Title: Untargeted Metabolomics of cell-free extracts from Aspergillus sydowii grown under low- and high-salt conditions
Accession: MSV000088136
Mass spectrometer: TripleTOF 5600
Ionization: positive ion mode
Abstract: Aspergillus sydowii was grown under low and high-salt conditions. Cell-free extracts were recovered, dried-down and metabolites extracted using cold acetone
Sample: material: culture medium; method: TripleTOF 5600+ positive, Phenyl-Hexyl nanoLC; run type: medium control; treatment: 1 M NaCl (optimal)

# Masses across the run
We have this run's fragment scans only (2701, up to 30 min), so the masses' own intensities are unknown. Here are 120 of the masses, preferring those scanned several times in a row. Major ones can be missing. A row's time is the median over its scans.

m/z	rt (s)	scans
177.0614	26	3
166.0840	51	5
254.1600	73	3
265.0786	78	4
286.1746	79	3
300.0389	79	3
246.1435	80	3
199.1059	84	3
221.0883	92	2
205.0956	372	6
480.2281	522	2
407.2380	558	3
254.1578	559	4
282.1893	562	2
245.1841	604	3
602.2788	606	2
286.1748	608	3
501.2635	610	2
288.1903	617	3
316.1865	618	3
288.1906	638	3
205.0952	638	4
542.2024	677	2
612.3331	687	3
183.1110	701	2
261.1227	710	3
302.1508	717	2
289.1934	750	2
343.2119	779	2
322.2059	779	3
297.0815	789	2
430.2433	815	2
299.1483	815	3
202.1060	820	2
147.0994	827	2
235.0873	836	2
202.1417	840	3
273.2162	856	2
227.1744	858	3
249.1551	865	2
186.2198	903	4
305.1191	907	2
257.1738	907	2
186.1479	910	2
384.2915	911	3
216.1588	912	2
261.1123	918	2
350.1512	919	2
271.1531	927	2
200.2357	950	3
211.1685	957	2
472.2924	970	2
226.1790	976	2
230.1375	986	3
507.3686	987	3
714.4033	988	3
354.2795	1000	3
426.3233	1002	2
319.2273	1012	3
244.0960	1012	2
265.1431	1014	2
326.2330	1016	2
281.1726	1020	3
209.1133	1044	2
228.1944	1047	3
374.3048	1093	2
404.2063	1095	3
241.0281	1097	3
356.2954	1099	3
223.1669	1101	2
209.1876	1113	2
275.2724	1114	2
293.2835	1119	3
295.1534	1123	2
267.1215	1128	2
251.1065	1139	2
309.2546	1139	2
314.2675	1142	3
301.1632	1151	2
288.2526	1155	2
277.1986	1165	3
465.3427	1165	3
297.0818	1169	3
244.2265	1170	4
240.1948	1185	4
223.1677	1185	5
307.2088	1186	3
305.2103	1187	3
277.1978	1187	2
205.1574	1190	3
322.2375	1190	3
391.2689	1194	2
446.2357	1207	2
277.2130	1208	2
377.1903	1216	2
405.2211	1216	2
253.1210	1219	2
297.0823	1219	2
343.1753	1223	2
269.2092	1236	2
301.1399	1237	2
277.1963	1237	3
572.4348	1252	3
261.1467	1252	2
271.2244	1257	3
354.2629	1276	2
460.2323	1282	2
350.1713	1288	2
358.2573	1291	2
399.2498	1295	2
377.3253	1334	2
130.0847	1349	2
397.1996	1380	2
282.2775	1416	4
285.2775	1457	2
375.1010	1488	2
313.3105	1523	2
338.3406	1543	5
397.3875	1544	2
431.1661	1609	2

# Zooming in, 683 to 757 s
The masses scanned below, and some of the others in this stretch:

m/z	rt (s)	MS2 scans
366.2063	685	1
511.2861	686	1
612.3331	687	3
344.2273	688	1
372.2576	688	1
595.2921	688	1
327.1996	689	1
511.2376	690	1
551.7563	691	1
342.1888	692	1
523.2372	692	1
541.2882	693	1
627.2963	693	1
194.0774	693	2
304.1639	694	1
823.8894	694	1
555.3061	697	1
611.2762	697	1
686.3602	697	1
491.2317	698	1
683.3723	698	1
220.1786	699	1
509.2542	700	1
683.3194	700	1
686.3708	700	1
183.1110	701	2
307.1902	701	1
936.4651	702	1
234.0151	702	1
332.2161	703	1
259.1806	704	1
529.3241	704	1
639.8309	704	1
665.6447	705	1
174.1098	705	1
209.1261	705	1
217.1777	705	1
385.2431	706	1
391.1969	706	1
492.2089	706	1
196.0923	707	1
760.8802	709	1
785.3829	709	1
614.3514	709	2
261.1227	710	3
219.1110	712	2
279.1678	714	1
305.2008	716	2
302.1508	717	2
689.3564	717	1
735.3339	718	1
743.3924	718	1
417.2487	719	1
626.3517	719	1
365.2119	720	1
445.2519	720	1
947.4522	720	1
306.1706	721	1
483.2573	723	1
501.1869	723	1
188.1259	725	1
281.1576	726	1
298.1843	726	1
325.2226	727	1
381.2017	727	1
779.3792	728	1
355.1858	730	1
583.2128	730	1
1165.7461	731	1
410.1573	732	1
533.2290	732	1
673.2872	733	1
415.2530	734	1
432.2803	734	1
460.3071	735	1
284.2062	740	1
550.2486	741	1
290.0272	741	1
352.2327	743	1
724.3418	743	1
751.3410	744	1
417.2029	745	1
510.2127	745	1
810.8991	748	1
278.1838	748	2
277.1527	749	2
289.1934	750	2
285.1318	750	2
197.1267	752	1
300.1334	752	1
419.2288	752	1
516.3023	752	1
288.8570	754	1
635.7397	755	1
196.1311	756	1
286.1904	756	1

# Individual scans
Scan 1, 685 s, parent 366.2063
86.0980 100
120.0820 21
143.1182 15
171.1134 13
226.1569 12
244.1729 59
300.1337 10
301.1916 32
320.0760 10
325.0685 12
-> Ion formula C14H33NNaO8+; adduct and structure open. This ion alone may not settle the call.
Annotated peaks: m/z 86.0980 C5H12N+ | m/z 120.0820 C8H10N+

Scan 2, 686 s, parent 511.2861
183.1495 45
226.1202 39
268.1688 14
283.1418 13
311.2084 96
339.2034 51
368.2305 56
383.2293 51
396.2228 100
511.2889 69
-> Likely formula C23H38N6O7 ([M+H]+, ion C23H39N6O7+). Likely class: Polypeptides. A better scan would help confirm this.
Annotated peaks: m/z 183.1495 C10H19N2O+ | m/z 226.1202 C10H16N3O3+ | m/z 283.1418 C12H19N4O4+ | m/z 368.2305 C17H30N5O4+ (C6H9NO3 lost) | m/z 396.2228 C18H30N5O5+ (C5H9NO2 lost) | m/z 511.2889 C23H39N6O7+ (precursor)

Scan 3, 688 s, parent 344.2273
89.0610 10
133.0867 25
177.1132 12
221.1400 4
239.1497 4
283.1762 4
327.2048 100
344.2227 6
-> C14H30O8, seen as [M+NH4]+; assigned to heptaethylene glycol, OCCOCCOCCOCCOCCOCCOCCO. Likely class: Organooxygen compounds.
Annotated peaks: m/z 89.0610 C4H9O2+ from *CCOCCO | m/z 133.0867 C6H13O3+ from *CCOCCOCCO | m/z 177.1132 C8H17O4+ from *CCOCCOCCOCCO | m/z 239.1497 C10H23O6+ from *OCCOCCOCCOCCOCCO | m/z 327.2048 C14H31O8+ (NH3 lost)
Possible structures for C14H30O8 [M+NH4]+ (probability): heptaethylene glycol, OCCOCCOCCOCCOCCOCCOCCO (0.97) | other (0.03)

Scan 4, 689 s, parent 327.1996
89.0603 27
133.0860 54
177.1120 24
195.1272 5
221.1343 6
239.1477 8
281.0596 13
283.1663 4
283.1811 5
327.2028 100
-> Elutes with scan 3, and the two masses fit one molecule, C14H30O8, as [M+NH4]+ there and [M+H]+ here. [M+H]+ of C14H30O8; best candidate, uncertain: heptaethylene glycol, OCCOCCOCCOCCOCCOCCOCCO. This ion alone may not settle the call.
Annotated peaks: m/z 89.0603 C4H9O2+ | m/z 133.0860 C6H13O3+ (C8H18O5 lost) | m/z 177.1120 C8H17O4+ (C6H14O4 lost) | m/z 239.1477 C10H23O6+ (C4H8O2 lost) | m/z 327.2028 C14H31O8+ (precursor)

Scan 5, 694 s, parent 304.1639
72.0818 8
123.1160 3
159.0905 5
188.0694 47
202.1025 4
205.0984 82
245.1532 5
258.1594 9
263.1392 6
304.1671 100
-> Tentatively Val-trp, CC(C)C(N)C(=O)NC(Cc1c[nH]c2ccccc12)C(=O)O or a related isomer (C16H21N3O3, [M+H]+). Likely class: Carboxylic acids and derivatives.
Annotated peaks: m/z 72.0818 C4H10N+ | m/z 188.0694 C11H10NO2+ (C5H12N2O lost) | m/z 205.0984 C11H13N2O2+ (C5H9NO lost) | m/z 258.1594 C15H20N3O+ (CH2O2 lost) | m/z 263.1392 C14H19N2O3+ (C2H3N lost) | m/z 304.1671 C16H22N3O3+ (precursor)

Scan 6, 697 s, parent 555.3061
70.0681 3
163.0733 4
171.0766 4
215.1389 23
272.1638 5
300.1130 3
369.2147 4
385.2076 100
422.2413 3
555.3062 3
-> Likely formula C25H42N6O8 ([M+H]+, ion C25H43N6O8+). A better scan would help confirm this.
Annotated peaks: m/z 171.0766 C7H11N2O3+ | m/z 215.1389 C10H19N2O3+

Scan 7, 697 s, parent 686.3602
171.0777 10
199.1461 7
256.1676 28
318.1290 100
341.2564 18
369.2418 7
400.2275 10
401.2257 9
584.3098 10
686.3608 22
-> Tentative composition C35H52N5O7S+.
Annotated peaks: m/z 171.0777 C7H11N2O3+ | m/z 199.1461 C10H19N2O2+ | m/z 256.1676 C12H22N3O3+ | m/z 686.3608 C35H52N5O7S+ (precursor)
Possible structures for C35H51N5O7S [M+H]+ (probability): Cc1ncsc1-c1ccc(CNC(=O)C2CC(O)CN2C(=O)C(NC(=O)COCCCC2CN(C(=O)OC(C)(C)C)C2)C(C)(C)C)cc1 (0.14) | Cc1ncsc1-c1ccc(CNC(=O)C2CC(O)CN2C(=O)C(NC(=O)CCOC2CCN(C(=O)OC(C)(C)C)CC2)C(C)(C)C)cc1 (0.11) | Cc1ncsc1-c1ccc(CNC(=O)C2CC(O)CN2C(=O)C(NC(=O)COCC2CCN(C(=O)OC(C)(C)C)CC2)C(C)(C)C)cc1 (0.04) | other (0.71)

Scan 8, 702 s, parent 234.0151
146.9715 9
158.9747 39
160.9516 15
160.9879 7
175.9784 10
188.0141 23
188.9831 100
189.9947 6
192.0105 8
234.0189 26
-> Likely inorganic or metal-containing ion.

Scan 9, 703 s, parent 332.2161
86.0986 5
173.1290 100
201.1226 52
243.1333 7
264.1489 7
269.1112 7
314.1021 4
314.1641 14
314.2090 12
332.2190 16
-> Tentative composition C15H30N3O5+.
Annotated peaks: m/z 86.0986 C5H12N+ | m/z 173.1290 C8H17N2O2+ (C7H13NO3 lost) | m/z 201.1226 C9H17N2O3+ (C6H13NO2 lost) | m/z 243.1333 C11H19N2O4+ (C4H11NO lost) | m/z 314.2090 C15H28N3O4+ (H2O lost) | m/z 332.2190 C15H30N3O5+ (precursor)
Possible structures for C15H29N3O5 [M+H]+ (probability): Ser-Leu-Leu, CC(C)CC(NC(=O)C(CC(C)C)NC(=O)C(N)CO)C(=O)O (0.14) | Ser-Ile-Leu, CCC(C)C(NC(=O)C(N)CO)C(=O)NC(CC(C)C)C(=O)O (0.06) | Ser-Leu-Ile, CCC(C)C(NC(=O)C(CC(C)C)NC(=O)C(N)CO)C(=O)O (0.05) | Ser-Ile-Ile, CCC(C)C(NC(=O)C(NC(=O)C(N)CO)C(C)CC)C(=O)O (0.04) | other (0.71)

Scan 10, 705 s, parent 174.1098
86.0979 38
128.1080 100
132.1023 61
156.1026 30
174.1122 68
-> Tentatively N-acetyl-l-leucine, CC(=O)NC(CC(C)C)C(=O)O or a related isomer (C8H15NO3, [M+H]+). Likely class: Carboxylic acids and derivatives.
Annotated peaks: m/z 86.0979 C5H12N+ (C3H4O3 lost) | m/z 128.1080 C7H14NO+ (CH2O2 lost) | m/z 132.1023 C6H14NO2+ (C2H2O lost) | m/z 156.1026 C8H14NO2+ (H2O lost) | m/z 174.1122 C8H16NO3+ (precursor)

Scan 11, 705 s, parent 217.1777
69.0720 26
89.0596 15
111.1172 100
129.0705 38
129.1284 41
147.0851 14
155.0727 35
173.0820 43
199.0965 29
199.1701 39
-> Likely formula C12H24O3 ([M+H]+, ion C12H25O3+).
Annotated peaks: m/z 69.0720 C5H9+ (C7H16O3 lost) | m/z 111.1172 C8H15+ (C4H10O3 lost) | m/z 129.1284 C8H17O+ (C4H8O2 lost) | m/z 199.1701 C12H23O2+ (H2O lost)
Possible structures for C12H24O3 [M+H]+ (probability): CC(C)C(=O)OCC(C)(C)C(O)C(C)C (0.20) | 3-hydroxy-2,4,4-trimethylpentyl 2-methylpropanoate, CC(C)C(=O)OCC(C)C(O)C(C)(C)C (0.03) | Propanoic acid, 2-methyl-, 2-ethyl-3-hydroxyhexyl ester, CCCC(O)C(CC)COC(=O)C(C)C (0.03) | other (0.74)

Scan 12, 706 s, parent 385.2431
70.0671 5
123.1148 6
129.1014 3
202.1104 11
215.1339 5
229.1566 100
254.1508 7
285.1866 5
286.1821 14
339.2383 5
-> Likely formula C18H32N4O5 ([M+H]+, ion C18H33N4O5+). Likely class: Polypeptides.
Annotated peaks: m/z 70.0671 C4H8N+ | m/z 229.1566 C11H21N2O3+ (C7H12N2O2 lost) | m/z 254.1508 C12H20N3O3+ (C6H13NO2 lost) | m/z 339.2383 C17H31N4O3+ (CH2O2 lost)
Possible structures for C18H32N4O5 [M+H]+ (probability): CCC(C)C(NC(=O)C1CCCN1C(=O)CNC(=O)C(N)C(C)C)C(=O)O (in silico) (0.12) | CC(C)CC(NC(=O)C1CCCN1C(=O)CNC(=O)C(N)C(C)C)C(=O)O (in silico) (0.07) | other (0.81)

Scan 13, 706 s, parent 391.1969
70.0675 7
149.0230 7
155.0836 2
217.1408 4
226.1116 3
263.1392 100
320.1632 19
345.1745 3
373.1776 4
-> Likely formula C19H26N4O5 ([M+H]+, ion C19H27N4O5+).
Annotated peaks: m/z 149.0230 C8H5O3+ | m/z 320.1632 C16H22N3O4+ (C3H5NO lost)
Possible structures for C19H26N4O5 [M+H]+ (probability): CC(N)C(=O)NCC(=O)N1CCCC1C(=O)NC(Cc1ccccc1)C(=O)O (in silico) (0.22) | other (0.78)

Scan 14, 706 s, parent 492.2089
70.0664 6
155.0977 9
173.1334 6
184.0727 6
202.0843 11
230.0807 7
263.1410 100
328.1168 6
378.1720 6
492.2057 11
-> Tentative composition C22H30N5O8+.
Annotated peaks: m/z 70.0664 C4H8N+ | m/z 173.1334 C13H17+ | m/z 202.0843 C7H12N3O4+ | m/z 263.1410 C14H19N2O3+ | m/z 492.2057 C22H30N5O8+ (precursor)

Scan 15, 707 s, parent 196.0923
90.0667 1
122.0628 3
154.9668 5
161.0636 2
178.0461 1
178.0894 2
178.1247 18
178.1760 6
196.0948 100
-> Elutes with scan 10, and together they fit one molecule, C8H15NO3, as [M+H]+ there and [M+Na]+ here. So this ion is probably C8H15NNaO3+.

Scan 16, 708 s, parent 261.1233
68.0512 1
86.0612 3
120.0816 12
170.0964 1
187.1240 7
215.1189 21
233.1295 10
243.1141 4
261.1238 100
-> Likely cyclo(-L-Phe-D-6-Hyp), O=C1C(Cc2ccccc2)N=C(O)C2(O)CCCN12 or a close isomer (C14H16N2O3, [M+H]+).
Annotated peaks: m/z 86.0612 C4H8NO+ (C10H9NO2 lost) | m/z 120.0816 C8H10N+ (C6H7NO3 lost) | m/z 170.0964 C12H12N+ (C2H5NO3 lost) | m/z 187.1240 C12H15N2+ (C2H2O3 lost) | m/z 215.1189 C13H15N2O+ (CH2O2 lost) | m/z 233.1295 C13H17N2O2+ (CO lost) | m/z 243.1141 C14H15N2O2+ (H2O lost) | m/z 261.1238 C14H17N2O3+ (precursor)

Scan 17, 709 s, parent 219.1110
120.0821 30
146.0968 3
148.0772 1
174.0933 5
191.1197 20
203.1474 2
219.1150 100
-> Likely formula C12H14N2O2 ([M+H]+, ion C12H15N2O2+).
Annotated peaks: m/z 120.0821 C8H10N+ (C4H5NO2 lost) | m/z 146.0968 C10H12N+ (C2H3NO2 lost) | m/z 174.0933 C11H12NO+ (CH3NO lost) | m/z 191.1197 C11H15N2O+ (CO lost) | m/z 219.1150 C12H15N2O2+ (precursor)
Possible structures for C12H14N2O2 [M+H]+ (probability): Cyclo(L-Phe-Ala), CC1NC(=O)C(Cc2ccccc2)NC1=O (0.48) | other (0.52)

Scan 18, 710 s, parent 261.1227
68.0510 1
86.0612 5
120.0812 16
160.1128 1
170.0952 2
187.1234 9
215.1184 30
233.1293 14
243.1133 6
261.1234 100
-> Likely cyclo(-L-Phe-D-6-Hyp), O=C1C(Cc2ccccc2)N=C(O)C2(O)CCCN12 or a close isomer (C14H16N2O3, [M+H]+). Likely class: Carboxylic acids and derivatives.
Annotated peaks: m/z 86.0612 C4H8NO+ (C10H9NO2 lost) | m/z 120.0812 C8H10N+ (C6H7NO3 lost) | m/z 187.1234 C12H15N2+ (C2H2O3 lost) | m/z 215.1184 C13H15N2O+ (CH2O2 lost) | m/z 233.1293 C13H17N2O2+ (CO lost) | m/z 243.1133 C14H15N2O2+ (H2O lost) | m/z 261.1234 C14H17N2O3+ (precursor)

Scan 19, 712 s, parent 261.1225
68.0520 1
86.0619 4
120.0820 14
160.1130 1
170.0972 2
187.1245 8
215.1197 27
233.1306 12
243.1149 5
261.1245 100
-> Likely cyclo(-L-Phe-D-6-Hyp), O=C1C(Cc2ccccc2)N=C(O)C2(O)CCCN12 or a close isomer (C14H16N2O3, [M+H]+). Likely class: Carboxylic acids and derivatives.
Annotated peaks: m/z 86.0619 C4H8NO+ (C10H9NO2 lost) | m/z 120.0820 C8H10N+ (C6H7NO3 lost) | m/z 170.0972 C12H12N+ (C2H5NO3 lost) | m/z 187.1245 C12H15N2+ (C2H2O3 lost) | m/z 215.1197 C13H15N2O+ (CH2O2 lost) | m/z 233.1306 C13H17N2O2+ (CO lost) | m/z 243.1149 C14H15N2O2+ (H2O lost) | m/z 261.1245 C14H17N2O3+ (precursor)

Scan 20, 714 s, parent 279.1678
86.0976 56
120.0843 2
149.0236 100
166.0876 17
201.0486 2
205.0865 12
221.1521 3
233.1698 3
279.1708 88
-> Likely formula C15H22N2O3 ([M+H]+, ion C15H23N2O3+). Likely class: Carboxylic acids and derivatives.
Annotated peaks: m/z 86.0976 C5H12N+ (C10H11NO3 lost) | m/z 149.0236 C8H5O3+ (C7H18N2 lost) | m/z 166.0876 C9H12NO2+ (C6H11NO lost) | m/z 205.0865 C12H13O3+ (C3H10N2 lost) | m/z 279.1708 C15H23N2O3+ (precursor)
Possible structures for C15H22N2O3 [M+H]+ (probability): H-Ile-Phe, CCC(C)C(N)C(=O)NC(Cc1ccccc1)C(=O)O (0.17) | H-Leu-Phe-OH, CC(C)CC(N)C(=O)NC(Cc1ccccc1)C(=O)O (0.06) | other (0.77)

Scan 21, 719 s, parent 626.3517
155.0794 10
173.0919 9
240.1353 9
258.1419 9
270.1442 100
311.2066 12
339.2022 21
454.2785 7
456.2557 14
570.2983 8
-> Likely formula C28H47N7O9 ([M+H]+, ion C28H48N7O9+).
Annotated peaks: m/z 173.0919 C7H13N2O3+ | m/z 240.1353 C11H18N3O3+ | m/z 258.1419 C6H20N5O6+

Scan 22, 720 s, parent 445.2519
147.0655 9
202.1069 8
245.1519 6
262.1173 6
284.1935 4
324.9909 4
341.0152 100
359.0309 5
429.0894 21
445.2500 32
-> Likely siloxane background ion.

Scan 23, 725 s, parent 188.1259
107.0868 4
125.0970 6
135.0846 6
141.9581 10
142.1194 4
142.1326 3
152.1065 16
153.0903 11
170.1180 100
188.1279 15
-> Likely formula C9H17NO3 ([M+H]+, ion C9H18NO3+). Likely class: Fatty Acyls.
Annotated peaks: m/z 125.0970 C8H13O+ (CH5NO2 lost) | m/z 152.1065 C9H14NO+ (2 H2O lost) | m/z 153.0903 C9H13O2+ (H2O + NH3 lost) | m/z 170.1180 C9H16NO2+ (H2O lost) | m/z 188.1279 C9H18NO3+ (precursor)
Possible structures for C9H17NO3 [M+H]+ (probability): 8-amino-7-oxononanoic acid, CC(N)C(=O)CCCCCC(=O)O (0.28) | other (0.72)

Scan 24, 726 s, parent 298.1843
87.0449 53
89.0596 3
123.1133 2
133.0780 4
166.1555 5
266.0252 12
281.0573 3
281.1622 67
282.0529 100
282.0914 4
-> Tentative composition C12H28NO7+. This ion alone may not settle the call.
Annotated peaks: m/z 87.0449 C4H7O2+ | m/z 281.1622 C12H25O7+ (NH3 lost)

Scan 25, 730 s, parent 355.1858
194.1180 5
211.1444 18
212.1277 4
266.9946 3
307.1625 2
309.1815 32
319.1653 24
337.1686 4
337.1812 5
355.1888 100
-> Likely formula C17H26N2O6 ([M+H]+, ion C17H27N2O6+).
Annotated peaks: m/z 194.1180 C11H16NO2+ (C6H11NO4 lost) | m/z 211.1444 C11H19N2O2+ (C6H8O4 lost) | m/z 212.1277 C11H18NO3+ (C6H9NO3 lost) | m/z 309.1815 C16H25N2O4+ (CH2O2 lost) | m/z 319.1653 C17H23N2O4+ (2 H2O lost) | m/z 337.1812 C17H25N2O5+ (H2O lost) | m/z 355.1888 C17H27N2O6+ (precursor)
Possible structures for C17H26N2O6 [M+H]+ (probability): CC(C)CC1C(=O)N2CCCC2C2(O)OC(C(=O)O)(C(C)C)C(=O)N12 (0.18) | other (0.82)

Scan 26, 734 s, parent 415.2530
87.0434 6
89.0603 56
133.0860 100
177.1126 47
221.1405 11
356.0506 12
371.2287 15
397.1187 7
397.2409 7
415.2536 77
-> Likely Nonaethylene glycol, OCCOCCOCCOCCOCCOCCOCCOCCOCCO (C18H38O10, [M+H]+). Likely class: Organooxygen compounds.
Annotated peaks: m/z 87.0434 C4H7O2+ | m/z 89.0603 C4H9O2+ from *CCOCCO | m/z 133.0860 C6H13O3+ from *CCOCCOCCO | m/z 177.1126 C8H17O4+ from *CCOCCOCCOCCO | m/z 221.1405 C10H21O5+ from *CCOCCOCCOCCOCCO | m/z 371.2287 C16H35O9+ (C2H4O lost) | m/z 397.2409 C18H37O9+ (H2O lost) | m/z 415.2536 C18H39O10+ (precursor)
Possible structures for C18H38O10 [M+H]+ (probability): Nonaethylene glycol, OCCOCCOCCOCCOCCOCCOCCOCCOCCO (0.83) | other (0.17)

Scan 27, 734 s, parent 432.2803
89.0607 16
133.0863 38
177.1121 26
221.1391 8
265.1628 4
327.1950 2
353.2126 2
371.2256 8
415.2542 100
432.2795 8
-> Appears at about the same time as scan 26, and together they fit one molecule, C18H38O10, as [M+H]+ there and [M+NH4]+ here. Likely Nonaethylene glycol, OCCOCCOCCOCCOCCOCCOCCOCCOCCO (C18H38O10, [M+NH4]+). Likely class: Organooxygen compounds.
Annotated peaks: m/z 89.0607 C4H9O2+ from *CCOCCO | m/z 133.0863 C6H13O3+ from *CCOCCOCCO | m/z 177.1121 C8H17O4+ from *CCOCCOCCOCCO | m/z 221.1391 C10H21O5+ from *CCOCCOCCOCCOCCO | m/z 371.2256 C16H35O9+ from *OCCOCCOCCOCCOCCOCCOCCOCCO | m/z 415.2542 C18H39O10+ (NH3 lost) | m/z 432.2795 C18H42NO10+ (precursor)
Possible structures for C18H38O10 [M+NH4]+ (probability): Nonaethylene glycol, OCCOCCOCCOCCOCCOCCOCCOCCOCCO (0.86) | other (0.14)

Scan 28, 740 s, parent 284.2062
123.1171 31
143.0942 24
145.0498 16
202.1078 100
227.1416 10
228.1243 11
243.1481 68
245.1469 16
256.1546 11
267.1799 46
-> Ion formula C12H30NO6+; adduct and structure open. A better scan would help confirm this.

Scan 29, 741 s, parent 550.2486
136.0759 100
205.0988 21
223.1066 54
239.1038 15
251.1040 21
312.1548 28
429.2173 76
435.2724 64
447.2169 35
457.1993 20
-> Likely formula C25H35N5O9 ([M+H]+, ion C25H36N5O9+). Likely class: Polypeptides.
Annotated peaks: m/z 136.0759 C8H10NO+ | m/z 205.0988 C11H13N2O2+ | m/z 239.1038 C11H15N2O4+ | m/z 251.1040 C12H15N2O4+ | m/z 447.2169 C23H31N2O7+ (C2H5N3O2 lost)
Possible structures for C25H35N5O9 [M+H]+ (probability): CC(C)CC(NC(=O)C1CCC(=O)N1)C(=O)NC(CO)C(=O)NC(Cc1ccc(O)cc1)C(=O)NCC(=O)O (in silico) (0.12) | CCC(C)C(NC(=O)C1CCC(=O)N1)C(=O)NC(CO)C(=O)NC(Cc1ccc(O)cc1)C(=O)NCC(=O)O (in silico) (0.04) | other (0.84)

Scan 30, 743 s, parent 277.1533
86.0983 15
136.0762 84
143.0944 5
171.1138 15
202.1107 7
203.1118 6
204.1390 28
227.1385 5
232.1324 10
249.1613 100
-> Tentatively Cyclo(Tyr-Leu), CC(C)CC1NC(=O)C(Cc2ccc(O)cc2)NC1=O or a related isomer (C15H20N2O3, [M+H]+). Likely class: Carboxylic acids and derivatives.
Annotated peaks: m/z 86.0983 C5H12N+ (C10H9NO3 lost) | m/z 136.0762 C8H10NO+ (C7H11NO2 lost) | m/z 171.1138 C8H15N2O2+ (C7H6O lost) | m/z 204.1390 C13H18NO+ (C2H3NO2 lost) | m/z 227.1385 C11H19N2O3+ (C4H2 lost) | m/z 232.1324 C14H18NO2+ (CH3NO lost) | m/z 249.1613 C14H21N2O2+ (CO lost)
Possible structures for C15H20N2O3 [M+H]+ (probability): Cyclo(Tyr-Leu), CC(C)CC1NC(=O)C(Cc2ccc(O)cc2)NC1=O (0.19) | CCC(C)C1NC(=O)C(Cc2ccc(O)cc2)NC1=O (0.14) | other (0.67)

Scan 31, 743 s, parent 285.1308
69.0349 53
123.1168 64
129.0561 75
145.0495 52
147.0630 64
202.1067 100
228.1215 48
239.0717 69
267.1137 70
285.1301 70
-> Tentative composition C14H21O6+. A better scan would help confirm this.

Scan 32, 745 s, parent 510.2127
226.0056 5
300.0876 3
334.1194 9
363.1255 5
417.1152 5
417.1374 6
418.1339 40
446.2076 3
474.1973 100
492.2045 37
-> Tentative composition C28H32NO8+.
Annotated peaks: m/z 363.1255 C22H19O5+ (C6H13NO3 lost) | m/z 417.1374 C25H21O6+ | m/z 474.1973 C28H28NO6+ (2 H2O lost) | m/z 492.2045 C28H30NO7+ (H2O lost)

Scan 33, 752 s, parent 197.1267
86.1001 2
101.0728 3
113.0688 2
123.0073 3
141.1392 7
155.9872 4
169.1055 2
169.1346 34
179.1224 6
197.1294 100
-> Likely formula C10H16N2O2 ([M+H]+, ion C10H17N2O2+). A better scan would help confirm this.
Annotated peaks: m/z 101.0728 C4H9N2O+ (C6H8O lost) | m/z 141.1392 C8H17N2+ (C2O2 lost) | m/z 169.1346 C9H17N2O+ (CO lost) | m/z 197.1294 C10H17N2O2+ (precursor)

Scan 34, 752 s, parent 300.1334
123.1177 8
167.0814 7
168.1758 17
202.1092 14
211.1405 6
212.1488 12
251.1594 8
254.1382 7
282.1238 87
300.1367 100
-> Likely formula C16H17N3O3 ([M+H]+, ion C16H18N3O3+). A better scan would help confirm this.
Annotated peaks: m/z 167.0814 C8H11N2O2+ (C8H7NO lost) | m/z 282.1238 C16H16N3O2+ (H2O lost) | m/z 300.1367 C16H18N3O3+ (precursor)

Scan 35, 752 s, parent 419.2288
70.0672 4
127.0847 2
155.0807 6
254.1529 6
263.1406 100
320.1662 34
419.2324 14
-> Likely formula C21H30N4O5 ([M+H]+, ion C21H31N4O5+). Likely class: Polypeptides.
Annotated peaks: m/z 70.0672 C4H8N+ | m/z 155.0807 C7H11N2O2+ | m/z 263.1406 C14H19N2O3+ (C7H12N2O2 lost) | m/z 419.2324 C21H31N4O5+ (precursor)
Possible structures for C21H30N4O5 [M+H]+ (probability): CC(C)C(N)C(=O)NCC(=O)N1CCCC1C(=O)NC(Cc1ccccc1)C(=O)O (in silico) (0.22) | other (0.78)

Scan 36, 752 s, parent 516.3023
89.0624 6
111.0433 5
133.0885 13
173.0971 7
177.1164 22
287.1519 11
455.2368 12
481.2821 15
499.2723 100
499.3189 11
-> Tentative composition C22H46NO12+. A better scan would help confirm this.
Annotated peaks: m/z 111.0433 C6H7O2+ | m/z 173.0971 C12H13O+ | m/z 499.2723 C22H43O12+ (NH3 lost)

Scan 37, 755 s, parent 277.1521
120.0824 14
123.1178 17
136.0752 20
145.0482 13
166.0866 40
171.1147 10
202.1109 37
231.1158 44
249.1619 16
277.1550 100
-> Likely formula C15H20N2O3 ([M+H]+, ion C15H21N2O3+). A better scan would help confirm this.
Annotated peaks: m/z 120.0824 C8H10N+ (C7H11NO3 lost) | m/z 123.1178 C9H15+ (C6H6N2O3 lost) | m/z 136.0752 C8H10NO+ (C7H11NO2 lost) | m/z 166.0866 C9H12NO2+ (C6H9NO lost) | m/z 171.1147 C8H15N2O2+ (C7H6O lost) | m/z 231.1158 C13H15N2O2+ (C2H6O lost) | m/z 249.1619 C14H21N2O2+ (CO lost) | m/z 277.1550 C15H21N2O3+ (precursor)
Possible structures for C15H20N2O3 [M+H]+ (probability): Cyclo(Tyr-Leu), CC(C)CC1NC(=O)C(Cc2ccc(O)cc2)NC1=O (0.14) | CCC(C)C1NC(=O)C(Cc2ccc(O)cc2)NC1=O (0.10) | other (0.76)

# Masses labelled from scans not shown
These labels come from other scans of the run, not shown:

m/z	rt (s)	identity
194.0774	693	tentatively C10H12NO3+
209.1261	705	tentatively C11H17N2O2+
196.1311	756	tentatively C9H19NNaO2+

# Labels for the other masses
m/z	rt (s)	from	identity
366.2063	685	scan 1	probably C14H33NNaO8+
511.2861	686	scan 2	probably C23H38N6O7 [M+H]+
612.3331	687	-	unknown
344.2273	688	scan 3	heptaethylene glycol, C14H30O8 [M+NH4]+, usually a lab contaminant
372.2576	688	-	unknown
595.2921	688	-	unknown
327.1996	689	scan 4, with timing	probably [M+H]+ of the molecule that gives 344.2273 (heptaethylene glycol), usually a lab contaminant
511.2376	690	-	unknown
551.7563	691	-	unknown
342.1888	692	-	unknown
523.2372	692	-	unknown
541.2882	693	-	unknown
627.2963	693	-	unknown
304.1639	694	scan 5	tentatively Val-trp or an isomer, C16H21N3O3 [M+H]+
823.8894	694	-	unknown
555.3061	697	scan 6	probably C25H42N6O8 [M+H]+
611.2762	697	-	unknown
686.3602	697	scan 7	tentatively C35H52N5O7S+
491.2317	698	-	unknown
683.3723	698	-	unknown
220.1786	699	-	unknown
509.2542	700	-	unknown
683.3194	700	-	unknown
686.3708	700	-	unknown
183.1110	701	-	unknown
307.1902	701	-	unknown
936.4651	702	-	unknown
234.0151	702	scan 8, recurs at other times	probably an inorganic or metal-containing ion (perhaps background, or a peak's tail)
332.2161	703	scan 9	tentatively C15H30N3O5+
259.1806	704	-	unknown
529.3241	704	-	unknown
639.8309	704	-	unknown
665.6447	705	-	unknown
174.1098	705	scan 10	tentatively N-acetyl-l-leucine or an isomer, C8H15NO3 [M+H]+
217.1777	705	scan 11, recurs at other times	probably C12H24O3 [M+H]+ (perhaps background, or a peak's tail)
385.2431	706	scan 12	probably C18H32N4O5 [M+H]+
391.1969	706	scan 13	probably C19H26N4O5 [M+H]+
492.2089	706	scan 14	tentatively C22H30N5O8+
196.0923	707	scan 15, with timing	probably [M+Na]+ of the molecule that gives 174.1098 (tentatively N-acetyl-l-leucine or an isomer)
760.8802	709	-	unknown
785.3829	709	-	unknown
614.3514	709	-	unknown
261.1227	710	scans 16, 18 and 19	likely cyclo(-L-Phe-D-6-Hyp) or an isomer, C14H16N2O3 [M+H]+
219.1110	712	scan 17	probably C12H14N2O2 [M+H]+
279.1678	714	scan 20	probably C15H22N2O3 [M+H]+
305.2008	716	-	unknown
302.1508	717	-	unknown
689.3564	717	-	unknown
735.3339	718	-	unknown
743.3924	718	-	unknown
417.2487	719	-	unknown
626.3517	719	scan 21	probably C28H47N7O9 [M+H]+
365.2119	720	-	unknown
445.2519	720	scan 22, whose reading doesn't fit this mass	unknown
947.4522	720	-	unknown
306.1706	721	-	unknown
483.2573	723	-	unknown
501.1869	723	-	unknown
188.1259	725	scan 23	probably C9H17NO3 [M+H]+
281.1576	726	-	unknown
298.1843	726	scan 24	tentatively C12H28NO7+
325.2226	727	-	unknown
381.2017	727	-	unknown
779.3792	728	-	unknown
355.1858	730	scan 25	probably C17H26N2O6 [M+H]+
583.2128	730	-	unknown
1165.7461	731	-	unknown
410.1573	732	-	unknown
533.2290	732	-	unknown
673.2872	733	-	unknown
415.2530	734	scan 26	likely Nonaethylene glycol, C18H38O10 [M+H]+, usually a lab contaminant
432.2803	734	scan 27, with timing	probably [M+NH4]+ of the molecule that gives 415.2530 (likely Nonaethylene glycol), usually a lab contaminant
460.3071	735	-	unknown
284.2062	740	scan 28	probably C12H30NO6+
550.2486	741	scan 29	probably C25H35N5O9 [M+H]+
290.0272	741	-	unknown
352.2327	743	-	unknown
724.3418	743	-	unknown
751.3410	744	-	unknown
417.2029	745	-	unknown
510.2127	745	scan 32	tentatively C28H32NO8+
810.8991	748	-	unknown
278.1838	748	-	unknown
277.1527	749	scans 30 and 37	tentatively Cyclo(Tyr-Leu) or an isomer, C15H20N2O3 [M+H]+
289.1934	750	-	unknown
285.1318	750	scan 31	tentatively C14H21O6+
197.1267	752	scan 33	probably C10H16N2O2 [M+H]+
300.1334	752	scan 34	probably C16H17N3O3 [M+H]+
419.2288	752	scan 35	probably C21H30N4O5 [M+H]+
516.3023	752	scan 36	tentatively C22H46NO12+
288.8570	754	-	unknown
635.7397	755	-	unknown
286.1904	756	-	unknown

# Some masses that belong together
- At 688 s, 2 masses probably come from one molecule, heptaethylene glycol (C14H30O8), usually a lab contaminant: 344.2273 [M+NH4]+ and 327.1996 [M+H]+.
- At 705 s, 2 masses probably come from one molecule, tentatively N-acetyl-l-leucine or an isomer (C8H15NO3): 174.1098 [M+H]+ and 196.0923 [M+Na]+.
- At 734 s, 2 masses probably come from one molecule, likely Nonaethylene glycol (C18H38O10), usually a lab contaminant: 415.2530 [M+H]+ and 432.2803 [M+NH4]+.